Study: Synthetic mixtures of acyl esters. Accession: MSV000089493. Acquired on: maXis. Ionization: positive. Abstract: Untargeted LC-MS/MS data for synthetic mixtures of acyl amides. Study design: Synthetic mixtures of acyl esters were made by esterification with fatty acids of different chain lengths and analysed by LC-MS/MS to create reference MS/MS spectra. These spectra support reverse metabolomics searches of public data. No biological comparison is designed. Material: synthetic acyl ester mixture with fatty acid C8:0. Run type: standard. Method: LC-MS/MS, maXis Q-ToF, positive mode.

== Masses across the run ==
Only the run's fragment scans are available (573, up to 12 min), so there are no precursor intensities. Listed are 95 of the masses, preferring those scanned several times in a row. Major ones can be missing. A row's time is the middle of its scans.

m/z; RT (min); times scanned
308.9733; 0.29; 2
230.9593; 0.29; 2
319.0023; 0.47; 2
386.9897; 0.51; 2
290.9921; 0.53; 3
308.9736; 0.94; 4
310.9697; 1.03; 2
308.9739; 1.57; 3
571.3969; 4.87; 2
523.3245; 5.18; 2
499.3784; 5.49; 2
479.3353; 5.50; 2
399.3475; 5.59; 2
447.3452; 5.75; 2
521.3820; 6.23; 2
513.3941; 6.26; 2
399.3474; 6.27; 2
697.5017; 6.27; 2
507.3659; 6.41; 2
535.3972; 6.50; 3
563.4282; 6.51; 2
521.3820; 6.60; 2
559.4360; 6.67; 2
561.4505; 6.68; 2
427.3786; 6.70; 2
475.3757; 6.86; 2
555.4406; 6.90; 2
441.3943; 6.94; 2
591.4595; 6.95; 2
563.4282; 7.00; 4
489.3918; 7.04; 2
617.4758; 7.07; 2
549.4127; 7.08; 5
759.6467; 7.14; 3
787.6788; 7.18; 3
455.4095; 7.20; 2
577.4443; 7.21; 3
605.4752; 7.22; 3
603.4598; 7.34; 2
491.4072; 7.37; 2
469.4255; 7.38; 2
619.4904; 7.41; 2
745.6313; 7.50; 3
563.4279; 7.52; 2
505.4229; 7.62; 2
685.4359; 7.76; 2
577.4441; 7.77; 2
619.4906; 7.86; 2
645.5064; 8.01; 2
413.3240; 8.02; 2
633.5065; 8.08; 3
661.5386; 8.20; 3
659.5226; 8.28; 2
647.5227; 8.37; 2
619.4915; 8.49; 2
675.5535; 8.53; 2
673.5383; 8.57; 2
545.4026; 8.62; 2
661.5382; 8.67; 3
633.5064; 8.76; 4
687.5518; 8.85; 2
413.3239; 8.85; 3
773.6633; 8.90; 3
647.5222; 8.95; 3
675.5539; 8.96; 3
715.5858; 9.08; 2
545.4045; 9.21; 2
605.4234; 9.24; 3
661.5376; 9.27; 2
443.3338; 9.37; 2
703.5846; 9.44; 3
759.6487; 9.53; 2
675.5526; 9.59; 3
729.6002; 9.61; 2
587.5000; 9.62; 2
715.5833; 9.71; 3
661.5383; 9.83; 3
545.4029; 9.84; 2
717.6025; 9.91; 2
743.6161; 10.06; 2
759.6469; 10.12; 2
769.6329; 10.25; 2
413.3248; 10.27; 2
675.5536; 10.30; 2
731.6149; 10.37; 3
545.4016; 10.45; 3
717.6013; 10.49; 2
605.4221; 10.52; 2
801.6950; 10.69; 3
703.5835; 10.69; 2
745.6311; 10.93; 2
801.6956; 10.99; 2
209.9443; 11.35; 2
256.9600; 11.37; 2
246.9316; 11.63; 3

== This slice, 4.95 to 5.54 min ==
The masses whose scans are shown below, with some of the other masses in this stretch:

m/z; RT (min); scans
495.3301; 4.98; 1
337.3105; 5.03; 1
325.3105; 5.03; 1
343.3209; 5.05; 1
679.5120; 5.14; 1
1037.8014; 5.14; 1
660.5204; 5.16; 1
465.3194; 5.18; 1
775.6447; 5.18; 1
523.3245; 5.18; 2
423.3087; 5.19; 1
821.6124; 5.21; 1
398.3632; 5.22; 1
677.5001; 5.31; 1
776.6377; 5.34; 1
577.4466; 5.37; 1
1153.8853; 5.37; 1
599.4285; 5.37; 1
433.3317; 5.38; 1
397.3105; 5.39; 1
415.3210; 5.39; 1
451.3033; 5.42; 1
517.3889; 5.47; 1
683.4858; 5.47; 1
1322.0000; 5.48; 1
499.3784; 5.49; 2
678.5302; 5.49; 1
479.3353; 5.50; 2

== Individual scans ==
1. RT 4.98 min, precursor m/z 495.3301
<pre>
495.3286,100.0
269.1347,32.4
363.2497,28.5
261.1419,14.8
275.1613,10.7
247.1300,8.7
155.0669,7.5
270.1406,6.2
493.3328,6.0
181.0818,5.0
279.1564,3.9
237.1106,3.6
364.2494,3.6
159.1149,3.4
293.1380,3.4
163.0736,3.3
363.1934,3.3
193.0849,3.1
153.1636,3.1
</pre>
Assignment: Tentative composition C26H48NaO7+.

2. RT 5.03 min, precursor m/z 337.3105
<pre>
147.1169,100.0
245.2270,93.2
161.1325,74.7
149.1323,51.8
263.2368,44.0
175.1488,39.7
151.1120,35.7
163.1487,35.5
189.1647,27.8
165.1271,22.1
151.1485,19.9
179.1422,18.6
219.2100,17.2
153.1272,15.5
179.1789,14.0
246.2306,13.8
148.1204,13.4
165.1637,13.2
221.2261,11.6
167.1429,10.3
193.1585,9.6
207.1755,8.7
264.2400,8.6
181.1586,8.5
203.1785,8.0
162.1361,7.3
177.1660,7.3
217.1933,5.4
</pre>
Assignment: Likely formula C22H40O2 ([M+H]+, ion C22H41O2+). Estimated probability 0.97. Class: Fatty Acyls.
Peaks: 263.2368 C18H31O+ | 221.2261 C16H29+ | 219.2100 C16H27+ | 193.1585 C13H21O+ | 181.1586 C12H21O+ | 179.1789 C13H23+ | 179.1422 C12H19O+ | 175.1488 C13H19+ | 167.1429 C11H19O+ | 165.1637 C12H21+ | 165.1271 C11H17O+ | 163.1487 C12H19+ | 161.1325 C12H17+ | 153.1272 C10H17O+ | 151.1485 C11H19+ | 151.1120 C10H15O+ | 149.1323 C11H17+ | 147.1169 C11H15+

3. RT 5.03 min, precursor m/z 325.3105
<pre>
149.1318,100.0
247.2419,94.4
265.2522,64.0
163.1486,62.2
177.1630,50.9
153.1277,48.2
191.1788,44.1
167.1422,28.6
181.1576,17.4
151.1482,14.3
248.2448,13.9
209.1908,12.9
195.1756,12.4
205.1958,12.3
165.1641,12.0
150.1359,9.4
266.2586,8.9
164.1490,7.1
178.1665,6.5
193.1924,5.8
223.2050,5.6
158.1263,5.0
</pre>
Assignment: Likely formula C21H40O2 ([M+H]+, ion C21H41O2+). Estimated probability 0.91. Class: Fatty Acyls.
Peaks: 265.2522 C18H33O+ | 247.2419 C18H31+ | 223.2050 C15H27O+ | 209.1908 C14H25O+ | 177.1630 C13H21+ | 167.1422 C11H19O+ | 165.1641 C12H21+ | 163.1486 C12H19+ | 153.1277 C10H17O+ | 151.1482 C11H19+ | 149.1318 C11H17+

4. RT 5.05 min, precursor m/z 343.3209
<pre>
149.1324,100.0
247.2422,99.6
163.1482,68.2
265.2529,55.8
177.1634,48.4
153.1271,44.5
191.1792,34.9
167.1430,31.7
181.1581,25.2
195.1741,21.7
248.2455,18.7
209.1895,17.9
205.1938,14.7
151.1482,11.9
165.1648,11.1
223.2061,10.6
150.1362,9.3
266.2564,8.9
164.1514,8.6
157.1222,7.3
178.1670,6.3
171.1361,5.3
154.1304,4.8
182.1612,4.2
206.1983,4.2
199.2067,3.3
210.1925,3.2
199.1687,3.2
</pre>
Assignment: Likely formula C21H42O3 ([M+H]+, ion C21H43O3+). Estimated probability 0.99. Class: Fatty Acyls.
Peaks: 265.2529 C18H33O+ | 247.2422 C18H31+ | 181.1581 C12H21O+ | 177.1634 C13H21+ | 167.1430 C11H19O+ | 163.1482 C12H19+ | 157.1222 C9H17O2+ | 153.1271 C10H17O+ | 151.1482 C11H19+ | 149.1324 C11H17+

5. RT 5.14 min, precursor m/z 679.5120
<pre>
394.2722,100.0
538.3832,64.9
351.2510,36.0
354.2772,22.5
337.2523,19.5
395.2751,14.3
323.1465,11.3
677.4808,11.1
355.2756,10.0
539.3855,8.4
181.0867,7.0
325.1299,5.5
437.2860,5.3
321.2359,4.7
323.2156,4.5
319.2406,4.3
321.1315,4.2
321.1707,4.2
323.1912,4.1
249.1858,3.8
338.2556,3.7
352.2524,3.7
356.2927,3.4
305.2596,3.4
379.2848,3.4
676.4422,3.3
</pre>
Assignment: Unknown.

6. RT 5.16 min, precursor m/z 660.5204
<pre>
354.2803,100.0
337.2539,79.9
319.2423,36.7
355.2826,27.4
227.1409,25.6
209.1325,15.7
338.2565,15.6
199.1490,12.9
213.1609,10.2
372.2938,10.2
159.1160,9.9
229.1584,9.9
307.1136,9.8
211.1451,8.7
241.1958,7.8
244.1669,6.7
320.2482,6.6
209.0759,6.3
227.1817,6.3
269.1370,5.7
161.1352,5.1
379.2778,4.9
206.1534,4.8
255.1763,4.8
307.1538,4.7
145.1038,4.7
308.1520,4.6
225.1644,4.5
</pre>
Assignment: Tentative composition C40H70NO6+.

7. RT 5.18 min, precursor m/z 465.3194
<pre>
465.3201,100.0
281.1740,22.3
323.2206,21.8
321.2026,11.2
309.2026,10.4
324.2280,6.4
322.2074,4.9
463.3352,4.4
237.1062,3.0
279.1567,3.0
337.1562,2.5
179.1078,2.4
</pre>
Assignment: Tentative composition C25H46NaO6+. Estimated probability 0.72.
Peaks: 465.3201 C25H46NaO6+ (precursor) | 323.2206 C19H31O4+ | 321.2026 C17H30NaO4+ | 309.2026 C16H30NaO4+ | 281.1740 C16H25O4+ | 279.1567 C14H24NaO4+

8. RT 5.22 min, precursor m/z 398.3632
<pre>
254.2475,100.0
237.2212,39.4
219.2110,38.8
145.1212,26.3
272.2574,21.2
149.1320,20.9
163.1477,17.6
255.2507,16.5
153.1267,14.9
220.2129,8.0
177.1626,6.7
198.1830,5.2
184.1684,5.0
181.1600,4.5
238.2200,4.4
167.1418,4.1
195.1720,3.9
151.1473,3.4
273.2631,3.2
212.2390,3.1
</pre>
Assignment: Tentatively [(3R)-1-amino-1-oxotetradecan-3-yl] decanoate, CCCCCCCCCCCC(CC(N)=O)OC(=O)CCCCCCCCC or a related isomer (C24H47NO3, [M+H]+). Estimated probability 0.51. Class: Fatty Acyls.
Peaks: 272.2574 C16H34NO2+ | 254.2475 C16H32NO+ | 237.2212 C16H29O+ | 163.1477 C12H19+ | 153.1267 C10H17O+ | 149.1320 C11H17+

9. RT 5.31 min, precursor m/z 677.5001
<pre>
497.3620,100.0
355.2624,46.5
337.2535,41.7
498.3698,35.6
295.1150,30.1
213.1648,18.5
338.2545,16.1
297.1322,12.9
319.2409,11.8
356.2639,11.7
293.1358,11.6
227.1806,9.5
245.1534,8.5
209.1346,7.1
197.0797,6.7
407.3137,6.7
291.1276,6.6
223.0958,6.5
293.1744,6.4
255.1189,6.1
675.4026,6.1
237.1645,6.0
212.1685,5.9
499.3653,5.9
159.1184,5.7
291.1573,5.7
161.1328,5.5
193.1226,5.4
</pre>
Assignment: Tentative composition C40H69O8+. Another ion of the same compound would help confirm this.

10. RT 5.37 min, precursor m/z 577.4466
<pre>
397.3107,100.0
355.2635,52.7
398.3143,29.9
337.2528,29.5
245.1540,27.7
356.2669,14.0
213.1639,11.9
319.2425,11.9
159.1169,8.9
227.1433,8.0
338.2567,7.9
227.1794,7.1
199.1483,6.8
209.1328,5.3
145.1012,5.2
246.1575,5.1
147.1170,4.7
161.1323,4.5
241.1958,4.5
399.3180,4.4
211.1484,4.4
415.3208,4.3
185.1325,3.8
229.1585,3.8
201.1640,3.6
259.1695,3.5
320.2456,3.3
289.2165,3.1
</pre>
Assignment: Likely formula C35H60O6 ([M+H]+, ion C35H61O6+). Some main peaks are unassigned, so the spectrum may be mixed.

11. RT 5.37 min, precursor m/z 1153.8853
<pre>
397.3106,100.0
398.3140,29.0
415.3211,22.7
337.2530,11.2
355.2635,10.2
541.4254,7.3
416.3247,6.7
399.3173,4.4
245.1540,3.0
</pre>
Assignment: Elutes with scan 10, and the two masses fit one molecule, C35H60O6, as [M+H]+ there and [2M+H]+ here. That would make the ion C70H121O12+.
Peaks: 415.3211 C27H43O3+ | 397.3106 C27H41O2+ | 355.2635 C24H35O2+ | 337.2530 C24H33O+

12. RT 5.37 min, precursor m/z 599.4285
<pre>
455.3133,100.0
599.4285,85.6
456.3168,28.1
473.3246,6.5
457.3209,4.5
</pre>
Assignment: Elutes with scan 10, and together they fit one molecule, C35H60O6, as [M+H]+ there and [M+Na]+ here. That would make the ion C35H60NaO6+.
Peaks: 599.4285 C35H60NaO6+ (precursor) | 455.3133 C27H44NaO4+

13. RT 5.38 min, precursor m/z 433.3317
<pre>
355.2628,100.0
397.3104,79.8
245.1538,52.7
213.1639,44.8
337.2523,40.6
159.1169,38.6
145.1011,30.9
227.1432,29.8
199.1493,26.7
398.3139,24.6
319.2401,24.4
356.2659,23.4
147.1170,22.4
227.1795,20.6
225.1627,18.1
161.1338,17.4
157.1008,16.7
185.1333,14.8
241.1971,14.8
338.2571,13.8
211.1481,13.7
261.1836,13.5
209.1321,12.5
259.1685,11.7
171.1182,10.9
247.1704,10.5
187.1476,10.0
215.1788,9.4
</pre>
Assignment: Composition C27H45O4+; not identified further. Estimated probability 0.98. Class: Steroids and steroid derivatives.
Peaks: 397.3104 C27H41O2+ | 355.2628 C24H35O2+ | 337.2523 C24H33O+ | 259.1685 C17H23O2+ | 245.1538 C16H21O2+ | 227.1795 C17H23+ | 227.1432 C16H19O+ | 215.1788 C16H23+ | 213.1639 C16H21+ | 211.1481 C16H19+ | 209.1321 C16H17+ | 187.1476 C14H19+ | 185.1333 C14H17+ | 159.1169 C12H15+ | 157.1008 C12H13+ | 147.1170 C11H15+ | 145.1011 C11H13+
Chance of each structure for C27H46O5 [M+H-H2O]+: CC(C)OC(=O)CCC(C)C1CCC2C3C(O)CC4CC(O)CCC4(C)C3CC(O)C12C, p=0.39 | CCCOC(=O)CCC(C)C1CCC2C3C(O)CC4CC(O)CCC4(C)C3CC(O)C12C, p=0.12 | CC(C)OC1CC2CC(O)CCC2(C)C2CC(O)C3(C)C(C(C)CCC(=O)O)CCC3C12, p=0.04 | CC(C)OC1CCC2(C)C(C1)CC(O)C1C2CC(O)C2(C)C(C(C)CCC(=O)O)CCC12, p=0.04 | something else, p=0.41

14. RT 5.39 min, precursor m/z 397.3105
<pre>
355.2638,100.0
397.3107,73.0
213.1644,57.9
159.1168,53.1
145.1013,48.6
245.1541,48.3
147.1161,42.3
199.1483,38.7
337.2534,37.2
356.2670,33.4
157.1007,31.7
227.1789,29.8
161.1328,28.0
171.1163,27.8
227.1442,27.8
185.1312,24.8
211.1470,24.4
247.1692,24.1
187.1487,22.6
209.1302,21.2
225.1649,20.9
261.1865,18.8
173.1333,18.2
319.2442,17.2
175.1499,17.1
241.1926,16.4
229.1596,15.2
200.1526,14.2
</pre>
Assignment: Tentative composition C27H41O2+. Estimated probability 0.50.
Peaks: 397.3107 C27H41O2+ (precursor) | 355.2638 C24H35O2+ | 337.2534 C24H33O+ | 247.1692 C16H23O2+ | 245.1541 C16H21O2+ | 229.1596 C16H21O+ | 227.1789 C17H23+ | 213.1644 C16H21+ | 199.1483 C15H19+ | 187.1487 C14H19+ | 173.1333 C13H17+ | 171.1163 C13H15+ | 161.1328 C12H17+ | 159.1168 C12H15+ | 157.1007 C12H13+ | 147.1161 C11H15+ | 145.1013 C11H13+

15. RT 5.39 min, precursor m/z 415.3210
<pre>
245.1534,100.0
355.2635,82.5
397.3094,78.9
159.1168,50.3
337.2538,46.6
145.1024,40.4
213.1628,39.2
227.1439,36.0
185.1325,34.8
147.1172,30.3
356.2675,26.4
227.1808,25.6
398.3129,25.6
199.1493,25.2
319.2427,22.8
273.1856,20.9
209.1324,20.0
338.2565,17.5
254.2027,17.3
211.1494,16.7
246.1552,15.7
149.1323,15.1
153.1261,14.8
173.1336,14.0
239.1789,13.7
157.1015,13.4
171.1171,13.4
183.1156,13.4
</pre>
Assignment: Composition C27H43O3+; not identified further. Estimated probability 1.00. Class: Steroids and steroid derivatives.
Peaks: 397.3094 C27H41O2+ | 355.2635 C24H35O2+ | 337.2538 C24H33O+ | 319.2427 C24H31+ | 273.1856 C18H25O2+ | 254.2027 C19H26+• | 245.1534 C16H21O2+ | 239.1789 C18H23+ | 227.1439 C16H19O+ | 213.1628 C16H21+ | 209.1324 C16H17+ | 185.1325 C14H17+ | 171.1171 C13H15+ | 159.1168 C12H15+ | 157.1015 C12H13+ | 149.1323 C11H17+ | 147.1172 C11H15+

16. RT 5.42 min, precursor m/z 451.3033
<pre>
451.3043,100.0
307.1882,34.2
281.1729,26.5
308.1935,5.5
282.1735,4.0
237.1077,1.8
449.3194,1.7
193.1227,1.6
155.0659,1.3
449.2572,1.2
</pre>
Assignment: Likely formula C24H44O6 ([M+Na]+, ion C24H44NaO6+). Estimated probability 0.74.
Peaks: 451.3043 C24H44NaO6+ (precursor) | 307.1882 C16H28NaO4+ | 281.1729 C14H26NaO4+ | 193.1227 C12H17O2+
Chance of each structure for C24H44O6 [M+Na]+: Triheptanoin, CCCCCCC(=O)OCC(COC(=O)CCCCCC)OC(=O)CCCCCC, p=0.18 | something else, p=0.82

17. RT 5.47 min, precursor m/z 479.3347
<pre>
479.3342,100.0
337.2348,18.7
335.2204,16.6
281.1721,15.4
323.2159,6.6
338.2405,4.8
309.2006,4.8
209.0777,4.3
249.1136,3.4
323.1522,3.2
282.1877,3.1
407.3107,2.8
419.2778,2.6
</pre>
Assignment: Tentative composition C26H48NaO6+. Estimated probability 0.62.
Peaks: 479.3342 C26H48NaO6+ (precursor) | 419.2778 C23H40NaO5+ | 337.2348 C18H34NaO4+ | 335.2204 C18H32NaO4+ | 281.1721 C14H26NaO4+ | 209.0777 C9H14NaO4+

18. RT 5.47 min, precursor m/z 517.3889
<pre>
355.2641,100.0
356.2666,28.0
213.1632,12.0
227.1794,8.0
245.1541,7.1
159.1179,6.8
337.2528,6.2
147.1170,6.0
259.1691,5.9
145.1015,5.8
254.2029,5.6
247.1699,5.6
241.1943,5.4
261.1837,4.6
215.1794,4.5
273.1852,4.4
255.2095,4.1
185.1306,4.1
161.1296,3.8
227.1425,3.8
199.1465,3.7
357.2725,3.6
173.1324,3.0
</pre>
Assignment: Composition C32H53O5+; not identified further. Estimated probability 0.92. Class: Steroids and steroid derivatives.
Peaks: 355.2641 C24H35O2+ | 273.1852 C18H25O2+ | 259.1691 C17H23O2+ | 247.1699 C16H23O2+ | 245.1541 C16H21O2+ | 241.1943 C18H25+ | 227.1794 C17H23+ | 215.1794 C16H23+ | 213.1632 C16H21+ | 147.1170 C11H15+ | 145.1015 C11H13+
Chance of each structure for C32H54O6 [M+H-H2O]+: CCCCCCCC(=O)OC1CCC2(C)C(C1)CC(O)C1C2CC(O)C2(C)C(C(C)CCC(=O)O)CCC12, p=0.15 | CCC(C)C(=O)OC1CCC2(C)C(C1)CC(O)C1C2CC(O)C2(C)C(C(C)CCC(=O)OC(C)C)CCC12 (in silico), p=0.03 | something else, p=0.82

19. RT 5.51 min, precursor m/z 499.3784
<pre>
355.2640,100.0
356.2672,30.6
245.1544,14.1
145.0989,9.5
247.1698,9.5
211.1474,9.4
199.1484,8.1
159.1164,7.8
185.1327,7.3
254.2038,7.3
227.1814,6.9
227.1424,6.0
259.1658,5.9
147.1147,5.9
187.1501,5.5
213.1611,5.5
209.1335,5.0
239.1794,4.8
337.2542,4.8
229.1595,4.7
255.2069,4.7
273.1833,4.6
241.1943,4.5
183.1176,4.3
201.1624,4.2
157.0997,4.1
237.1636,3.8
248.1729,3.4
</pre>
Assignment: Likely formula C32H54O6 ([M+H-2H2O]+, ion C32H51O4+). Estimated probability 0.75. Class: Steroids and steroid derivatives.
Peaks: 355.2640 C24H35O2+ | 247.1698 C16H23O2+ | 245.1544 C16H21O2+ | 241.1943 C18H25+ | 239.1794 C18H23+ | 229.1595 C16H21O+ | 227.1424 C16H19O+ | 211.1474 C16H19+ | 199.1484 C15H19+ | 185.1327 C14H17+ | 183.1176 C14H15+ | 159.1164 C12H15+
Chance of each structure for C32H54O6 [M+H-2H2O]+: CCCCCCCC(=O)OC1CCC2(C)C(C1)CC(O)C1C2CC(O)C2(C)C(C(C)CCC(=O)O)CCC12, p=0.17 | something else, p=0.83

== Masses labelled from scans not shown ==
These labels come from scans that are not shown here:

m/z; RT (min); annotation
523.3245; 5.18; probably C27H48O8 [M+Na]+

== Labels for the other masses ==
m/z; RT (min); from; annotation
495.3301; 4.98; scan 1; tentatively C26H48NaO7+
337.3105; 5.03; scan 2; probably C22H40O2 [M+H]+
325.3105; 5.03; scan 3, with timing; probably [M+H-H2O]+ of the molecule that gives 343.3209 (C21H42O3)
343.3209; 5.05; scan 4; probably C21H42O3 [M+H]+
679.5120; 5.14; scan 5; unlabelled
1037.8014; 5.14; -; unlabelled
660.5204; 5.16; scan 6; tentatively C40H70NO6+
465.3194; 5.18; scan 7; tentatively C25H46NaO6+
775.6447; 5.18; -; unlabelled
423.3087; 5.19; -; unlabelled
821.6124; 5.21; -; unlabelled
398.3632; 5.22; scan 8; tentatively [(3R)-1-amino-1-oxotetradecan-3-yl] decanoate or an isomer, C24H47NO3 [M+H]+
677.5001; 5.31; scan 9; tentatively C40H69O8+
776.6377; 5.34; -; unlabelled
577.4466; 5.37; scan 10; probably C35H60O6 [M+H]+ (the spectrum may be mixed)
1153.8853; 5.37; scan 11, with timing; probably [2M+H]+ of the molecule that gives 577.4466 (C35H60O6)
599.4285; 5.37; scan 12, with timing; probably [M+Na]+ of the molecule that gives 577.4466 (C35H60O6)
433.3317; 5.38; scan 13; C27H45O4+
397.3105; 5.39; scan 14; tentatively C27H41O2+
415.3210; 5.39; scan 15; C27H43O3+
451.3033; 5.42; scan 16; probably C24H44O6 [M+Na]+
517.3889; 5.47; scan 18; C32H53O5+
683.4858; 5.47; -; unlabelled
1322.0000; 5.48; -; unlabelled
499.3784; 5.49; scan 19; probably C32H54O6 [M+H-2H2O]+
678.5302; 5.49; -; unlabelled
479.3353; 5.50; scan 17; tentatively C26H48NaO6+

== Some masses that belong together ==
- At 5.05 min, 2 masses probably come from one molecule, C21H42O3: 343.3209 [M+H]+ and 325.3105 [M+H-H2O]+.
- At 5.37 min, 3 masses probably come from one molecule, C35H60O6: 577.4466 [M+H]+, 599.4285 [M+Na]+ and 1153.8853 [2M+H]+.